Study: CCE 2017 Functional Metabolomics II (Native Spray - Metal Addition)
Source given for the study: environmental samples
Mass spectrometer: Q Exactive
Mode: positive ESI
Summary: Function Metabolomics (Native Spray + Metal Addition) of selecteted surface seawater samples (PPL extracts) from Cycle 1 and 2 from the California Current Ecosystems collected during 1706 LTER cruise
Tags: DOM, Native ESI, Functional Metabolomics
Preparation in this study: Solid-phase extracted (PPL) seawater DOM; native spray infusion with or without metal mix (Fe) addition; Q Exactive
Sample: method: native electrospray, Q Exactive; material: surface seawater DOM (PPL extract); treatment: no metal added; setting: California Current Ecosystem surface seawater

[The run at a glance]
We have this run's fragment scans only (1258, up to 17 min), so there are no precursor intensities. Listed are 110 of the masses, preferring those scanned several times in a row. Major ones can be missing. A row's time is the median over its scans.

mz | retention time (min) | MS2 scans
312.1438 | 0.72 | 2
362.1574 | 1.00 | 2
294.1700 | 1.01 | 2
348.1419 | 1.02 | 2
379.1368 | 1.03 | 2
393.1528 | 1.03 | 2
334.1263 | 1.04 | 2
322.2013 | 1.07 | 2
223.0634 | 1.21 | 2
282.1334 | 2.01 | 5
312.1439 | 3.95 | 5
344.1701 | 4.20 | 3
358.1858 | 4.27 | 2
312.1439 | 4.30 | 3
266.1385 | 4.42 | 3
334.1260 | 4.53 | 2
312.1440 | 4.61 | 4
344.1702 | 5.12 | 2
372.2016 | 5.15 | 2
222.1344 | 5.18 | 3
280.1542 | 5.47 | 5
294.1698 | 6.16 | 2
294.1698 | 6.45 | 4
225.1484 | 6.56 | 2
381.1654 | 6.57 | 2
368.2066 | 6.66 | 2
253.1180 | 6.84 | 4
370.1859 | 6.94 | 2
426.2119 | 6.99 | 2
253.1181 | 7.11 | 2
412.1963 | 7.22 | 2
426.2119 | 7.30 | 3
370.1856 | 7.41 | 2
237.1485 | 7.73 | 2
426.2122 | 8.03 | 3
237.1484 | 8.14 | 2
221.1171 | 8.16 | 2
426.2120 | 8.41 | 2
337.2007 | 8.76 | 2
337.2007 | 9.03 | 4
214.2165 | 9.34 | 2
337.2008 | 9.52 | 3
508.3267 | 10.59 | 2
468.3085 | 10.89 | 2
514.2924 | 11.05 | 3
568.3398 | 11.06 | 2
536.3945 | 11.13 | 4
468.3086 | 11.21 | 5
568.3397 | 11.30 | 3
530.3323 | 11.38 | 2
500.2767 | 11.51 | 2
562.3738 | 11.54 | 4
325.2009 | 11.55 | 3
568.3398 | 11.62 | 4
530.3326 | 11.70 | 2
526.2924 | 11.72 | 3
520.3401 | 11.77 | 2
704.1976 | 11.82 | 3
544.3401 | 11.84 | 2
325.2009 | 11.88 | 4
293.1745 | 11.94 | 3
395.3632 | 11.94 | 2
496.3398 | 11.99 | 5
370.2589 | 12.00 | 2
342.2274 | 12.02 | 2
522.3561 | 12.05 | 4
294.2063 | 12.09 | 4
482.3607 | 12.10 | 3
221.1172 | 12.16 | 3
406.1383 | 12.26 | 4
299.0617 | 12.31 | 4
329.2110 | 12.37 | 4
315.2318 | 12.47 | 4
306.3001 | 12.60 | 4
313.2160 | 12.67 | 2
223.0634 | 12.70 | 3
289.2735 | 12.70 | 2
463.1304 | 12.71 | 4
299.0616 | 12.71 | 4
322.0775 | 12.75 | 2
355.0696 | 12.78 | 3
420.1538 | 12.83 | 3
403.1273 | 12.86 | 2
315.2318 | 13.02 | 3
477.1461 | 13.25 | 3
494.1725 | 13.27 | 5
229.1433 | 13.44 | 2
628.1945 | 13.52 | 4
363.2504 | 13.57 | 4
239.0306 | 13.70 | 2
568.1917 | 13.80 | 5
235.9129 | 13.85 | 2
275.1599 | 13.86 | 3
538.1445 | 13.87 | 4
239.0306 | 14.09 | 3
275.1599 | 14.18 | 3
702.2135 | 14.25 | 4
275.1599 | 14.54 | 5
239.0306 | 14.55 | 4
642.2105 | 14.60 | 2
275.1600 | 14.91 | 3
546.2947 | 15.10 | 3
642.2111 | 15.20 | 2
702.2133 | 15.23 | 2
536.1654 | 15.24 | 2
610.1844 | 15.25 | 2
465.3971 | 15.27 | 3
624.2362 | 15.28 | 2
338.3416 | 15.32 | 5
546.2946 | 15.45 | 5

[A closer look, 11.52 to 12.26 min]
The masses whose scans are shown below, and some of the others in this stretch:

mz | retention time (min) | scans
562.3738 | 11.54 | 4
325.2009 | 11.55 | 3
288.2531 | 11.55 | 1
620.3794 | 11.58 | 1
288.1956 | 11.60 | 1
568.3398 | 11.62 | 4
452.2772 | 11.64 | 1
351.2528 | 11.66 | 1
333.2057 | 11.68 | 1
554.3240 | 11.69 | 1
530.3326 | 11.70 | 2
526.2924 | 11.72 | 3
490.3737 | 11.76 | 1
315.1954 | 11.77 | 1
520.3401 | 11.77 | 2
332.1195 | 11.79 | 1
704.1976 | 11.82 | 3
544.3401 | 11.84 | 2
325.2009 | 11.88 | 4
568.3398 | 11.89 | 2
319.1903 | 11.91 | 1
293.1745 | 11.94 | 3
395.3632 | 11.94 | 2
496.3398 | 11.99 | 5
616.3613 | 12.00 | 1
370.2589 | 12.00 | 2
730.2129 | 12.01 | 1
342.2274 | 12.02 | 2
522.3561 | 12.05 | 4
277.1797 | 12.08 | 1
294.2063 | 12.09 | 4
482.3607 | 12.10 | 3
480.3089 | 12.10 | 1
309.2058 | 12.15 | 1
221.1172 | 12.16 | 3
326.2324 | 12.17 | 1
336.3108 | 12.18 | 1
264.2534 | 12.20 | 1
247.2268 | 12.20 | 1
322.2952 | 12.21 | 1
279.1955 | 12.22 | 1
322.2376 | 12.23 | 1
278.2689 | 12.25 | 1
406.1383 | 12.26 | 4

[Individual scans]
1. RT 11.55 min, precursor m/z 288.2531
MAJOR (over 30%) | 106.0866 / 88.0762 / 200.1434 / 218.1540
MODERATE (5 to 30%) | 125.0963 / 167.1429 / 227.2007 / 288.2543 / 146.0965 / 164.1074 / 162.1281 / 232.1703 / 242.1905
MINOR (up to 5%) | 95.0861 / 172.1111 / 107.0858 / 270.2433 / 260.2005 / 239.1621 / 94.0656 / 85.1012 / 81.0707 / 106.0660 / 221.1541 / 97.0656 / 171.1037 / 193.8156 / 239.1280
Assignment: [M+H]+ of C16H33NO3; a weak lead is Lauryl diethanolamide, CCCCCCCCCCCC(=O)N(CCO)CCO or something close to it. (p = 0.65).
Assigned peaks: 88.0762 C4H10NO+; 95.0861 C7H11+; 106.0866 C4H12NO2+; 107.0858 C8H11+; 125.0963 C8H13O+; 227.2007 C14H27O2+ loss of C2H7NO; 270.2433 C16H32NO2+ loss of H2O; 288.2543 C16H34NO3+ (precursor)

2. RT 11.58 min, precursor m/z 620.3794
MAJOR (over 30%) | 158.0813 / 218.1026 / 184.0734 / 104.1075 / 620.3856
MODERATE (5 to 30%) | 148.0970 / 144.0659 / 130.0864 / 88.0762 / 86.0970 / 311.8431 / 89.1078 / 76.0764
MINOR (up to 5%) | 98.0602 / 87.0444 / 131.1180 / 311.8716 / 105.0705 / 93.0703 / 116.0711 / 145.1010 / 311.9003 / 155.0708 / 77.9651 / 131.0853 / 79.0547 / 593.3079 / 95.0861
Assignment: Tentative formulas, best first: C34H54NO9+ 0.69. Under C34H54NO9+: peaks explained: 218.1026 C9H16NO5+, 158.0813 C7H12NO3+, 105.0705 C8H9+, 87.0444 C4H7O2+.

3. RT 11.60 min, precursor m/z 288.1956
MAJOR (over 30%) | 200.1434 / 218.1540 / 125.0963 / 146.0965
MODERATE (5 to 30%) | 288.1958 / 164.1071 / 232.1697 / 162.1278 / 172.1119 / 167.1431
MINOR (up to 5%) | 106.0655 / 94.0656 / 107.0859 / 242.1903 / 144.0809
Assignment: Composition C18H26NO2+; not identified further. (p = 0.99).
Assigned peaks: 106.0655 C7H8N+; 125.0963 C8H13O+; 146.0965 C10H12N+; 162.1278 C11H16N+; 164.1071 C10H14NO+; 167.1431 C11H19O+; 172.1119 C12H14N+; 200.1434 C14H18N+ loss of C4H8O2; 218.1540 C14H20NO+ loss of C4H6O; 232.1697 C15H22NO+ loss of C3H4O; 288.1958 C18H26NO2+ (precursor)

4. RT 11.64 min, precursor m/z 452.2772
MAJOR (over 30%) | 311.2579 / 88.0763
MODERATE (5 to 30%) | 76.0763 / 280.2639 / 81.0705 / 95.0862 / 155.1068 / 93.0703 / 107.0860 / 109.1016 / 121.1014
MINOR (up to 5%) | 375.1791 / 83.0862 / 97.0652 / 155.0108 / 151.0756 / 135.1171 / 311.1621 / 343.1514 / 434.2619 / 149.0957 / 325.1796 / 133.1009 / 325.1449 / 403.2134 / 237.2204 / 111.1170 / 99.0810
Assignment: Level 3: LPE 16:1 | C21H42NO7P | [M+H]+.
Assigned peaks: 76.0763 C3H10NO+; 81.0705 C6H9+; 83.0862 C6H11+; 88.0763 C4H10NO+; 93.0703 C7H9+; 95.0862 C7H11+; 97.0652 C6H9O+; 107.0860 C8H11+; 109.1016 C8H13+; 121.1014 C9H13+; 155.0108 C3H8O5P+; 155.1068 C9H15O2+; 280.2639 C18H34NO+; 311.2579 C19H35O3+

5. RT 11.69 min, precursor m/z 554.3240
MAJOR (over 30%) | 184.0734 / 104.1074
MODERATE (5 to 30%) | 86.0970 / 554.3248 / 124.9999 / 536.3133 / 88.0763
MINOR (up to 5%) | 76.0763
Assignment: [M+H]+ of LPC 21:6, C29H48NO7P (rule-based lipid annotation). The chain is known only by its carbons and double bonds.
Assigned peaks: 86.0970 C5H12N+; 88.0763 C4H10NO+; 104.1074 C5H14NO+; 124.9999 C2H6O4P+; 184.0734 C5H15NO4P+; 536.3133 C29H47NO6P+ loss of H2O; 554.3248 C29H49NO7P+ (precursor)

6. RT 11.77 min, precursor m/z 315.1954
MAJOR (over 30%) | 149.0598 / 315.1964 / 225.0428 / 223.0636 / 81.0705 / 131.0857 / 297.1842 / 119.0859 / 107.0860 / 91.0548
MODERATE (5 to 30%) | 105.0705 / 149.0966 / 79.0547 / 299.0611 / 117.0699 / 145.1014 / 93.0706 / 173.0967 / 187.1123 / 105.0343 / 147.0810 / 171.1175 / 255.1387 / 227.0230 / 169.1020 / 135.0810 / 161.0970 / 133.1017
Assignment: Composition C20H27O3+; not identified further. (p = 1.00).
Assigned peaks: 79.0547 C6H7+; 81.0705 C6H9+; 91.0548 C7H7+; 93.0706 C7H9+; 105.0343 C7H5O+; 105.0705 C8H9+; 107.0860 C8H11+; 117.0699 C9H9+; 119.0859 C9H11+; 131.0857 C10H11+; 133.1017 C10H13+; 135.0810 C9H11O+; 145.1014 C11H13+; 147.0810 C10H11O+; 149.0598 C9H9O2+; 149.0966 C10H13O+; 161.0970 C11H13O+; 169.1020 C13H13+; 171.1175 C13H15+; 173.0967 C12H13O+; 187.1123 C13H15O+; 255.1387 C17H19O2+ loss of C3H8O; 315.1964 C20H27O3+ (precursor)

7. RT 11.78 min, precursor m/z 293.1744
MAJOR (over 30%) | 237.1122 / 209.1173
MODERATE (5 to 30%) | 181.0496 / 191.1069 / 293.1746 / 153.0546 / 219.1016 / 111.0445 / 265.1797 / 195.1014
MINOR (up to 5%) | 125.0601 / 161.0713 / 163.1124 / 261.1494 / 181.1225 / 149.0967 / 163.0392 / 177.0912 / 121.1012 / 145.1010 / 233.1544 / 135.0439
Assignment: Ion C17H25O4+, likely [M+H]+ of C17H24O4; structure open. (p = 0.83).
Assigned peaks: 111.0445 C6H7O2+; 125.0601 C7H9O2+; 153.0546 C8H9O3+; 163.1124 C11H15O+; 181.0496 C9H9O4+; 191.1069 C12H15O2+; 195.1014 C11H15O3+ loss of C6H10O; 209.1173 C12H17O3+ loss of C5H8O; 219.1016 C13H15O3+ loss of C4H10O; 237.1122 C13H17O4+ loss of C4H8; 261.1494 C16H21O3+ loss of CH4O; 265.1797 C16H25O3+ loss of CO; 293.1746 C17H25O4+ (precursor)

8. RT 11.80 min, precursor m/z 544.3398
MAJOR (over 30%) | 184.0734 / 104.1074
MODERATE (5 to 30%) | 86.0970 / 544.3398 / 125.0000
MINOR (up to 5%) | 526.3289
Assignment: [M+H]+ of LPC 20:4, C28H50NO7P (rule-based lipid annotation).
Assigned peaks: 86.0970 C5H12N+; 104.1074 C5H14NO+; 125.0000 C2H6O4P+; 184.0734 C5H15NO4P+; 526.3289 C28H49NO6P+ loss of H2O; 544.3398 C28H51NO7P+ (precursor)

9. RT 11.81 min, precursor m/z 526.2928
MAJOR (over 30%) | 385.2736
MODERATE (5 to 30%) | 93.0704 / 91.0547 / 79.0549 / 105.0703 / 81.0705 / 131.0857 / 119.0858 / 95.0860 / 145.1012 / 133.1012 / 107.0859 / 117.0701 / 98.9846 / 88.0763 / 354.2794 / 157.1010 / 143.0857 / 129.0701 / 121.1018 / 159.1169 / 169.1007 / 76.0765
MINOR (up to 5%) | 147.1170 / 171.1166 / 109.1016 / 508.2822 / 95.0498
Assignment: lysophosphatidylethanolamine; LPE 22:6; C27H44NO7P; [M+H]+.
Assigned peaks: 76.0765 C3H10NO+; 79.0549 C6H7+; 81.0705 C6H9+; 88.0763 C4H10NO+; 91.0547 C7H7+; 93.0704 C7H9+; 95.0498 C6H7O+; 95.0860 C7H11+; 98.9846 H4O4P+; 105.0703 C8H9+; 107.0859 C8H11+; 109.1016 C8H13+; 117.0701 C9H9+; 119.0858 C9H11+; 121.1018 C9H13+; 129.0701 C10H9+; 131.0857 C10H11+; 133.1012 C10H13+; 143.0857 C11H11+; 145.1012 C11H13+; 147.1170 C11H15+; 157.1010 C12H13+; 159.1169 C12H15+; 171.1166 C13H15+; 508.2822 C27H43NO6P+ loss of H2O

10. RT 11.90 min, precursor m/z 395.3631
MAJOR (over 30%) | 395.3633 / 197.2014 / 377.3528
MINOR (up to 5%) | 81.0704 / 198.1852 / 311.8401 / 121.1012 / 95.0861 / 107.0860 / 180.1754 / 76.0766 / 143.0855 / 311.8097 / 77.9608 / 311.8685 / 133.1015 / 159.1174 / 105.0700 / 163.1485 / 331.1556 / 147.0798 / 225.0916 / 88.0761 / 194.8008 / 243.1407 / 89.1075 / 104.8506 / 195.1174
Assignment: Tentative composition C24H47N2O2+. (p = 0.78).
Assigned peaks: 76.0766 C3H10NO+; 81.0704 C6H9+; 95.0861 C7H11+; 107.0860 C8H11+; 121.1012 C9H13+; 133.1015 C10H13+; 143.0855 C11H11+; 180.1754 C12H22N+; 197.2014 C12H25N2+; 198.1852 C12H24NO+; 377.3528 C24H45N2O+ loss of H2O; 395.3633 C24H47N2O2+ (precursor)

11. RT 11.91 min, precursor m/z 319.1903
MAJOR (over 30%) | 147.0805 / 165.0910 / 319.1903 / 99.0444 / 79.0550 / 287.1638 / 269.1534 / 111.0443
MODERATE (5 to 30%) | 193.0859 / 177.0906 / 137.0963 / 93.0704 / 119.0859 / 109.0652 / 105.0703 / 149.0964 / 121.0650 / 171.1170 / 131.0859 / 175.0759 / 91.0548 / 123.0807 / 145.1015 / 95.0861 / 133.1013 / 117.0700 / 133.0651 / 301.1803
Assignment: Composition C19H27O4+; not identified further. (p = 1.00).
Assigned peaks: 79.0550 C6H7+; 91.0548 C7H7+; 93.0704 C7H9+; 95.0861 C7H11+; 99.0444 C5H7O2+; 105.0703 C8H9+; 109.0652 C7H9O+; 111.0443 C6H7O2+; 117.0700 C9H9+; 119.0859 C9H11+; 121.0650 C8H9O+; 123.0807 C8H11O+; 131.0859 C10H11+; 133.0651 C9H9O+; 133.1013 C10H13+; 137.0963 C9H13O+; 145.1015 C11H13+; 147.0805 C10H11O+; 149.0964 C10H13O+; 165.0910 C10H13O2+; 171.1170 C13H15+; 175.0759 C11H11O2+; 193.0859 C11H13O3+; 269.1534 C18H21O2+; 301.1803 C19H25O3+ loss of H2O; 319.1903 C19H27O4+ (precursor)

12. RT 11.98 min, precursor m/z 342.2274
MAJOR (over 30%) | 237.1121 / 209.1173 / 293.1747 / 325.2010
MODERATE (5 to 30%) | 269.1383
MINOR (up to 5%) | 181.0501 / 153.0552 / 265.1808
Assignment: Ion C18H32NO5+, likely [M+NH4]+ of C18H28O5; structure open. (p = 0.95).
Assigned peaks: 181.0501 C9H9O4+; 209.1173 C12H17O3+; 269.1383 C14H21O5+ loss of C4H11N; 293.1747 C17H25O4+; 325.2010 C18H29O5+ loss of NH3

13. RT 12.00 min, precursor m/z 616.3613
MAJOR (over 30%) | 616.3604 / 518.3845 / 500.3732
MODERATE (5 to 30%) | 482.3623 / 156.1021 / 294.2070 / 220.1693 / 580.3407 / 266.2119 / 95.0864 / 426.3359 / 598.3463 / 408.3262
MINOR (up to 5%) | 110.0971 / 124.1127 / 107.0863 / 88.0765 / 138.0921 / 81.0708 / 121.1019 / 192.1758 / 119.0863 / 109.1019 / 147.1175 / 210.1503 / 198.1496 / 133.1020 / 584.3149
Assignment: Tentative formulas, best first: C31H55NO9P+ 0.65. The first would be C31H54NO9P as [M+H]+. Under C31H55NO9P+: fragment formulas: 580.3407 C31H51NO7P+, 518.3845 C31H52NO5+, 426.3359 C21H49NO5P+, 294.2070 C17H28NO3+, 266.2119 C16H28NO2+, 210.1503 C12H20NO2+, 192.1758 C13H22N+, 156.1021 C8H14NO2+, 147.1175 C11H15+, 138.0921 C8H12NO+, 124.1127 C8H14N+, 121.1019 C9H13+, 119.0863 C9H11+, 110.0971 C7H12N+, 109.1019 C8H13+, 107.0863 C8H11+, 95.0864 C7H11+, 88.0765 C4H10NO+, 81.0708 C6H9+. Losses from the precursor: 2 H2O to 580.3407, H3PO4 to 518.3845.

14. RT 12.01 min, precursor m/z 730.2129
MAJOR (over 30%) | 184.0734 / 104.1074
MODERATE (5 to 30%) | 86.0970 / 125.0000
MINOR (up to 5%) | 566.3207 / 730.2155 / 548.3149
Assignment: By mass alone: 104.1074 C5H14NO+, 86.0970 C5H12N+. Often a marker: 104.1074 (choline); isomers are possible.

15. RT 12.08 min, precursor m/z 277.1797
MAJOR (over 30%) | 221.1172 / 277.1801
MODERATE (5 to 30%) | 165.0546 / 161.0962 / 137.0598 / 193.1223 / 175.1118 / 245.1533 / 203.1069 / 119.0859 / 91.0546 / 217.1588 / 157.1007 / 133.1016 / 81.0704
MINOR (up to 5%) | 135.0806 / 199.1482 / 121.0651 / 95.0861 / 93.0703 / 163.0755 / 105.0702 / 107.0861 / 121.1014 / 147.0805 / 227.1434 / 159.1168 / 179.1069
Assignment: Composition C17H25O3+; not identified further. (p = 1.00).
Assigned peaks: 81.0704 C6H9+; 91.0546 C7H7+; 93.0703 C7H9+; 95.0861 C7H11+; 105.0702 C8H9+; 119.0859 C9H11+; 121.0651 C8H9O+; 133.1016 C10H13+; 135.0806 C9H11O+; 137.0598 C8H9O2+; 161.0962 C11H13O+; 163.0755 C10H11O2+; 165.0546 C9H9O3+; 175.1118 C12H15O+; 193.1223 C12H17O2+ loss of C5H8O; 199.1482 C15H19+ loss of C2H6O3; 203.1069 C13H15O2+ loss of C4H10O; 217.1588 C15H21O+ loss of C2H4O2; 221.1172 C13H17O3+ loss of C4H8; 277.1801 C17H25O3+ (precursor)

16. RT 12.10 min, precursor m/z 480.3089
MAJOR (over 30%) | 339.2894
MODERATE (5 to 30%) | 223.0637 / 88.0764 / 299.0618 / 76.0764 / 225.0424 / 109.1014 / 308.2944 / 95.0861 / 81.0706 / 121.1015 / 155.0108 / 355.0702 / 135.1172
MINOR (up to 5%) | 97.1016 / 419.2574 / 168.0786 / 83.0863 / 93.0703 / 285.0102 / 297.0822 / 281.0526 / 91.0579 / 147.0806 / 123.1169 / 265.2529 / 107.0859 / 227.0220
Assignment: Lipid: LPE 18:1 (C23H46NO7P, [M+H]+).
Assigned peaks: 76.0764 C3H10NO+; 81.0706 C6H9+; 83.0863 C6H11+; 88.0764 C4H10NO+; 93.0703 C7H9+; 95.0861 C7H11+; 97.1016 C7H13+; 109.1014 C8H13+; 121.1015 C9H13+; 135.1172 C10H15+; 155.0108 C3H8O5P+; 168.0786 C5H15NO3P+; 339.2894 C21H39O3+; 419.2574 C21H40O6P+ loss of C2H7NO

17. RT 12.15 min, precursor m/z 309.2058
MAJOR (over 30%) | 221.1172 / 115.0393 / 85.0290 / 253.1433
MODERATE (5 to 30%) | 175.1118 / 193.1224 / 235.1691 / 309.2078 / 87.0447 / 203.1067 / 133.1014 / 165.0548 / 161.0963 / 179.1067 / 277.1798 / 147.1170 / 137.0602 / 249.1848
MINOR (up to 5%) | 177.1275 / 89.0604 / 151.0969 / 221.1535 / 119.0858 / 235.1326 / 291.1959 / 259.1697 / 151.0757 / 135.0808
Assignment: Composition C18H29O4+; not identified further. (p = 0.97).
Assigned peaks: 85.0290 C4H5O2+; 87.0447 C4H7O2+; 115.0393 C5H7O3+; 119.0858 C9H11+; 133.1014 C10H13+; 137.0602 C8H9O2+; 147.1170 C11H15+; 151.0969 C6H15O4+; 161.0963 C11H13O+; 165.0548 C9H9O3+; 175.1118 C12H15O+; 177.1275 C12H17O+; 179.1067 C11H15O2+; 193.1224 C12H17O2+; 221.1172 C13H17O3+ loss of C5H12O; 221.1535 C14H21O2+ loss of C4H8O2; 235.1691 C15H23O2+ loss of C3H6O2; 249.1848 C16H25O2+ loss of C2H4O2; 253.1433 C14H21O4+ loss of C4H8; 277.1798 C17H25O3+ loss of CH4O; 309.2078 C18H29O4+ (precursor)

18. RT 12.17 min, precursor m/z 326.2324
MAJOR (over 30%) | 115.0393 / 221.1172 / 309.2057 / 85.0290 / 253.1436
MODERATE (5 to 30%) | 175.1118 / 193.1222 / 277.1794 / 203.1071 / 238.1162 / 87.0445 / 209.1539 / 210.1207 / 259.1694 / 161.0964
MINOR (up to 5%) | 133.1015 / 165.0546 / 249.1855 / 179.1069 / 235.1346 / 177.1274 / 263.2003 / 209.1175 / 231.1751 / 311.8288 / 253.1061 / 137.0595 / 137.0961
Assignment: Tentative composition C18H32NO4+. (p = 0.82).
Assigned peaks: 85.0290 C4H5O2+; 87.0445 C4H7O2+; 115.0393 C5H7O3+; 133.1015 C10H13+; 161.0964 C11H13O+; 165.0546 C9H9O3+; 175.1118 C12H15O+; 193.1222 C12H17O2+; 209.1539 C13H21O2+; 253.1436 C14H21O4+ loss of C4H11N; 259.1694 C17H23O2+; 309.2057 C18H29O4+ loss of NH3

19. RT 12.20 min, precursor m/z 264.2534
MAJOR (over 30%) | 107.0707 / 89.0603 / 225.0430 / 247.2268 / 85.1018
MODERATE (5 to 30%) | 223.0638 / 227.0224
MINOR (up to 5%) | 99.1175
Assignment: Ion C14H34NO3+, likely [M+NH4]+ of C14H30O3; structure open. (p = 0.95).
Possible structures for C14H30O3 [M+NH4]+ (probability): 2-(2-decoxyethoxy)ethanol, CCCCCCCCCCOCCOCCO 0.30; 2-[2-(8-methylnonoxy)ethoxy]ethanol, CC(C)CCCCCCCOCCOCCO 0.07; something else 0.63
Assigned peaks: 85.1018 C6H13+; 107.0707 C4H11O3+; 247.2268 C14H31O3+ loss of NH3

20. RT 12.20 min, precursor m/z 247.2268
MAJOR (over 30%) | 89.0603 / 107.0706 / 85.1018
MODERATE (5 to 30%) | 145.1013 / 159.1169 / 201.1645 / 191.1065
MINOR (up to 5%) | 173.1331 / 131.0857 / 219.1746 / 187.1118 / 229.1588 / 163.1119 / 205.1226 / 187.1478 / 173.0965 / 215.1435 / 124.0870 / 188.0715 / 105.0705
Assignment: Comes out with scan 19, and together they fit one molecule, C14H30O3, as [M+NH4]+ there and [M+H]+ here. The ion is then C14H31O3+.
Possible structures for C14H30O3 [M+H]+ (probability): 2-(2-decoxyethoxy)ethanol, CCCCCCCCCCOCCOCCO 0.37; something else 0.63
Assigned peaks: 85.1018 C6H13+; 107.0706 C4H11O3+

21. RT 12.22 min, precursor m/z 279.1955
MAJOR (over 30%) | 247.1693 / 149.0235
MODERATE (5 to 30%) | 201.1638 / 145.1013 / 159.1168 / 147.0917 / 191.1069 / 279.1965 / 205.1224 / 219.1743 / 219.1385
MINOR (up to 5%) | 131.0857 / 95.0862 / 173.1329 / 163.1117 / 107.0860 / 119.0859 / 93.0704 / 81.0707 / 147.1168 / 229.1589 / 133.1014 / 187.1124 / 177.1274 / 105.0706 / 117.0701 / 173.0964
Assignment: Composition C17H27O3+; not identified further. (p = 1.00).
Assigned peaks: 95.0862 C7H11+; 131.0857 C10H11+; 145.1013 C11H13+; 159.1168 C12H15+; 191.1069 C12H15O2+ loss of C5H12O; 201.1638 C15H21+ loss of C2H6O3; 205.1224 C13H17O2+ loss of C4H10O; 219.1385 C14H19O2+ loss of C3H8O; 219.1743 C15H23O+ loss of C2H4O2; 247.1693 C16H23O2+ loss of CH4O; 279.1965 C17H27O3+ (precursor)

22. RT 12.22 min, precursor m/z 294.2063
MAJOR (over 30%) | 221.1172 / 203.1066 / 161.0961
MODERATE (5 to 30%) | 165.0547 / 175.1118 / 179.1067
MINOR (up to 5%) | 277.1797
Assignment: Composition C17H28NO3+; not identified further. (p = 1.00).
Assigned peaks: 161.0961 C11H13O+; 165.0547 C9H9O3+; 175.1118 C12H15O+; 179.1067 C11H15O2+; 221.1172 C13H17O3+ loss of C4H11N

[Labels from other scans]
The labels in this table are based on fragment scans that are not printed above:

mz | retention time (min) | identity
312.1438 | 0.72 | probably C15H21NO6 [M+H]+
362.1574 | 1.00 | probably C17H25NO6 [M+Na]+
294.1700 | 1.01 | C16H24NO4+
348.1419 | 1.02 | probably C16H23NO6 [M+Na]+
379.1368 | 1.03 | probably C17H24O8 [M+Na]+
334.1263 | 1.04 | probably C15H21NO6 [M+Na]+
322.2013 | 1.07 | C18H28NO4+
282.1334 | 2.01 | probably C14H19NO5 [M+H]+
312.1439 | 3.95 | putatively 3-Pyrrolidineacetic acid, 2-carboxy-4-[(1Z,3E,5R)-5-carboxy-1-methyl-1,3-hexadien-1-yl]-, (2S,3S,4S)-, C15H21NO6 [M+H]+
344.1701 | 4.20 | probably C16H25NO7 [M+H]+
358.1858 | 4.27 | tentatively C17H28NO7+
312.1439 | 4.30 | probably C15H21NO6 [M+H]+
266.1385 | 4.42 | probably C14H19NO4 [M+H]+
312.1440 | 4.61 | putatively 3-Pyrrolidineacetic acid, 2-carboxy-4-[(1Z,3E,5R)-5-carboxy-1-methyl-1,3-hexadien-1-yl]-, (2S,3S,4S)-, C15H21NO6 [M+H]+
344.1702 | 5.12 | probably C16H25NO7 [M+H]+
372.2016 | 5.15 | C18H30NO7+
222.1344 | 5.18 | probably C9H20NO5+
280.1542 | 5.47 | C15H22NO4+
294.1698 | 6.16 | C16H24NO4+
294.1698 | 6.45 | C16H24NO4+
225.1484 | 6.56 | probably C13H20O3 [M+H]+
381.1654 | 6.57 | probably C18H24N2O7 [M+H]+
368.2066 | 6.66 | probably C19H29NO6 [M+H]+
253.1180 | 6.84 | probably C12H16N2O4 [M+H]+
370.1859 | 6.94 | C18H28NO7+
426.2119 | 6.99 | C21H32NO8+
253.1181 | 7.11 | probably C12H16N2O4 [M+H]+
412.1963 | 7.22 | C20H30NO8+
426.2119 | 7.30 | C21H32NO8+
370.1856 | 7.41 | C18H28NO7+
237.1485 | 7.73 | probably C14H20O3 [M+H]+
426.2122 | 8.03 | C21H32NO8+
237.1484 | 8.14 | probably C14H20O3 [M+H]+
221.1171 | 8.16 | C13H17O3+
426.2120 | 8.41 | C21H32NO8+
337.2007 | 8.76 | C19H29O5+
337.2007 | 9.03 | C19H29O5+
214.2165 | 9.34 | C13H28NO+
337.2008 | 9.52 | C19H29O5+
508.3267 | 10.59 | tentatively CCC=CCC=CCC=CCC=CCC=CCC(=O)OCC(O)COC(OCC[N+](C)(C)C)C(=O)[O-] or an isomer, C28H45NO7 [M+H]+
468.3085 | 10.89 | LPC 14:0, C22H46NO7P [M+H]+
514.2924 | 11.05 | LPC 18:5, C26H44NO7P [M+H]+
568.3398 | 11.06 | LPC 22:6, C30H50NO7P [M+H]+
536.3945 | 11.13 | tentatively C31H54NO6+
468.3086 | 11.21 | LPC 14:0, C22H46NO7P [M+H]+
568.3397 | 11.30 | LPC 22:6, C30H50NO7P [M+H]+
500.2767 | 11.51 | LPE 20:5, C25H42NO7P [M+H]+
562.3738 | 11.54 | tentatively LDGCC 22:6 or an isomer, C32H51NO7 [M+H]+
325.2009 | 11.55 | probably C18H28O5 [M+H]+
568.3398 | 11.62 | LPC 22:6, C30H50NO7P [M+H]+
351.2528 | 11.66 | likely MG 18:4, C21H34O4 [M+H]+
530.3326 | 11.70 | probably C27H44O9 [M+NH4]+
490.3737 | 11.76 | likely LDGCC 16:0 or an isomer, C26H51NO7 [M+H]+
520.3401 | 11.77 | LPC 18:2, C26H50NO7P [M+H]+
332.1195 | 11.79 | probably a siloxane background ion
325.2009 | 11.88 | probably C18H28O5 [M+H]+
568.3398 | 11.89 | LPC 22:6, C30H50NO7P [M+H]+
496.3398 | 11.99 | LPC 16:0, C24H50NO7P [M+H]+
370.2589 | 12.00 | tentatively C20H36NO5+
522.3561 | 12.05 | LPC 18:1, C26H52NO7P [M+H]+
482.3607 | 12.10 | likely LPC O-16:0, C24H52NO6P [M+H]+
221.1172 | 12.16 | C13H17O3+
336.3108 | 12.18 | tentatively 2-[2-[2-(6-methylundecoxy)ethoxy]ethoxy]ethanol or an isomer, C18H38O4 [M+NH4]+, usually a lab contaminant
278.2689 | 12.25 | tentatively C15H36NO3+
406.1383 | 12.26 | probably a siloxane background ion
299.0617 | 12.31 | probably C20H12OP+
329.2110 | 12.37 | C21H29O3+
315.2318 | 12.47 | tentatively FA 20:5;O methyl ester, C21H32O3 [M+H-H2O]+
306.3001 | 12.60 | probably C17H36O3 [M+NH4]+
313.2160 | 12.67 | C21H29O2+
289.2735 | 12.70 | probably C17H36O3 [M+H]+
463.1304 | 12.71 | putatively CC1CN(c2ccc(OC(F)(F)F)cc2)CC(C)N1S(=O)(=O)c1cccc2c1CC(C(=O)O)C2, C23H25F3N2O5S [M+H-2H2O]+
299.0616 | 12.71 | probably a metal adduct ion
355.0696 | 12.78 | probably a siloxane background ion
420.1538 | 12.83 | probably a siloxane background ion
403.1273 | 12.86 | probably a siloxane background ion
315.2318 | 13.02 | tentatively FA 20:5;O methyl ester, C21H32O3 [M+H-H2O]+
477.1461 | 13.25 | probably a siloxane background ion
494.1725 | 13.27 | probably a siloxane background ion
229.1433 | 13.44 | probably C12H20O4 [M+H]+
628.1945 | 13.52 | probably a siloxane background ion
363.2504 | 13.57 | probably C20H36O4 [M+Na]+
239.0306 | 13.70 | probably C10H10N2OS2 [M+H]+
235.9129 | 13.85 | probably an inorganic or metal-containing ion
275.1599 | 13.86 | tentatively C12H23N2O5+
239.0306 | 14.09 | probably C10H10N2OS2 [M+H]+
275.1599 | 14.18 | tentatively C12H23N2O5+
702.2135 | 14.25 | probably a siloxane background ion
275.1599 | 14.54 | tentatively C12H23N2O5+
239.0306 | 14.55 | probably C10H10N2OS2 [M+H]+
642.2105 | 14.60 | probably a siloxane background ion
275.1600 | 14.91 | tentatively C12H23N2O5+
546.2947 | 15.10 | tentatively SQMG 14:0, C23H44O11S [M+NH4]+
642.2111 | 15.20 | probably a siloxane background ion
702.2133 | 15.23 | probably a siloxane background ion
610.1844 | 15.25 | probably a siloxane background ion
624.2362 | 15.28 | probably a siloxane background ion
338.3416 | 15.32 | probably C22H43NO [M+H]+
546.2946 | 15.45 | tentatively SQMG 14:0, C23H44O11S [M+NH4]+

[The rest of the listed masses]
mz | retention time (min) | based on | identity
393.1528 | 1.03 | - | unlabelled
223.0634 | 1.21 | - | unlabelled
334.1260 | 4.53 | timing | probably [M+Na]+ of the molecule that gives 312.1440 (C15H21NO6)
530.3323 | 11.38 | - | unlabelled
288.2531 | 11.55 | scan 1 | tentatively Lauryl diethanolamide or an isomer, C16H33NO3 [M+H]+, usually a lab contaminant
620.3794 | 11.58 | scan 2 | unlabelled
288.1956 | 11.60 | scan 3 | C18H26NO2+
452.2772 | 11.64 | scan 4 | LPE 16:1, C21H42NO7P [M+H]+
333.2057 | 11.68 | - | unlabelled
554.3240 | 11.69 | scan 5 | LPC 21:6, C29H48NO7P [M+H]+
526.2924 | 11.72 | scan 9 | LPE 22:6, C27H44NO7P [M+H]+
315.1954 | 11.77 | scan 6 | C20H27O3+
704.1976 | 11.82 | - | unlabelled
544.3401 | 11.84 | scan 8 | LPC 20:4, C28H50NO7P [M+H]+
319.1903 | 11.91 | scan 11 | C19H27O4+
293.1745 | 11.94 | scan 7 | probably C17H24O4 [M+H]+
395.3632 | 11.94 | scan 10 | tentatively C24H47N2O2+
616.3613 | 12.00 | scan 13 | unlabelled
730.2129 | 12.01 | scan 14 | unlabelled
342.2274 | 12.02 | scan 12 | probably C18H28O5 [M+NH4]+
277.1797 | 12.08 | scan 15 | C17H25O3+
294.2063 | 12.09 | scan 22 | C17H28NO3+
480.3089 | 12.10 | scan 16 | LPE 18:1, C23H46NO7P [M+H]+
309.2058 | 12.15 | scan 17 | C18H29O4+
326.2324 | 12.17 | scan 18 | tentatively C18H32NO4+
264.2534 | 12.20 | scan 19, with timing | probably [M+NH4]+ of the molecule that gives 247.2268 (C14H30O3)
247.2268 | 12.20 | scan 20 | probably C14H30O3 [M+H]+
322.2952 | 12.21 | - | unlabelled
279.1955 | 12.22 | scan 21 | C17H27O3+
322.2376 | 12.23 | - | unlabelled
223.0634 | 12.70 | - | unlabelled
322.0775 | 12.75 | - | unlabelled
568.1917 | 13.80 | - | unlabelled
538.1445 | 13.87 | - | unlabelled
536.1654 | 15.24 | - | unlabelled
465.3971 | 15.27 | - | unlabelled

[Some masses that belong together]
- At 4.61 min, 2 masses probably come from one molecule, putatively 3-Pyrrolidineacetic acid, 2-carboxy-4-[(1Z,3E,5R)-5-carboxy-1-methyl-1,3-hexadien-1-yl]-, (2S,3S,4S)- (C15H21NO6): 312.1440 [M+H]+ and 334.1260 [M+Na]+.
- At 12.20 min, 2 masses probably come from one molecule, C14H30O3: 247.2268 [M+H]+ and 264.2534 [M+NH4]+.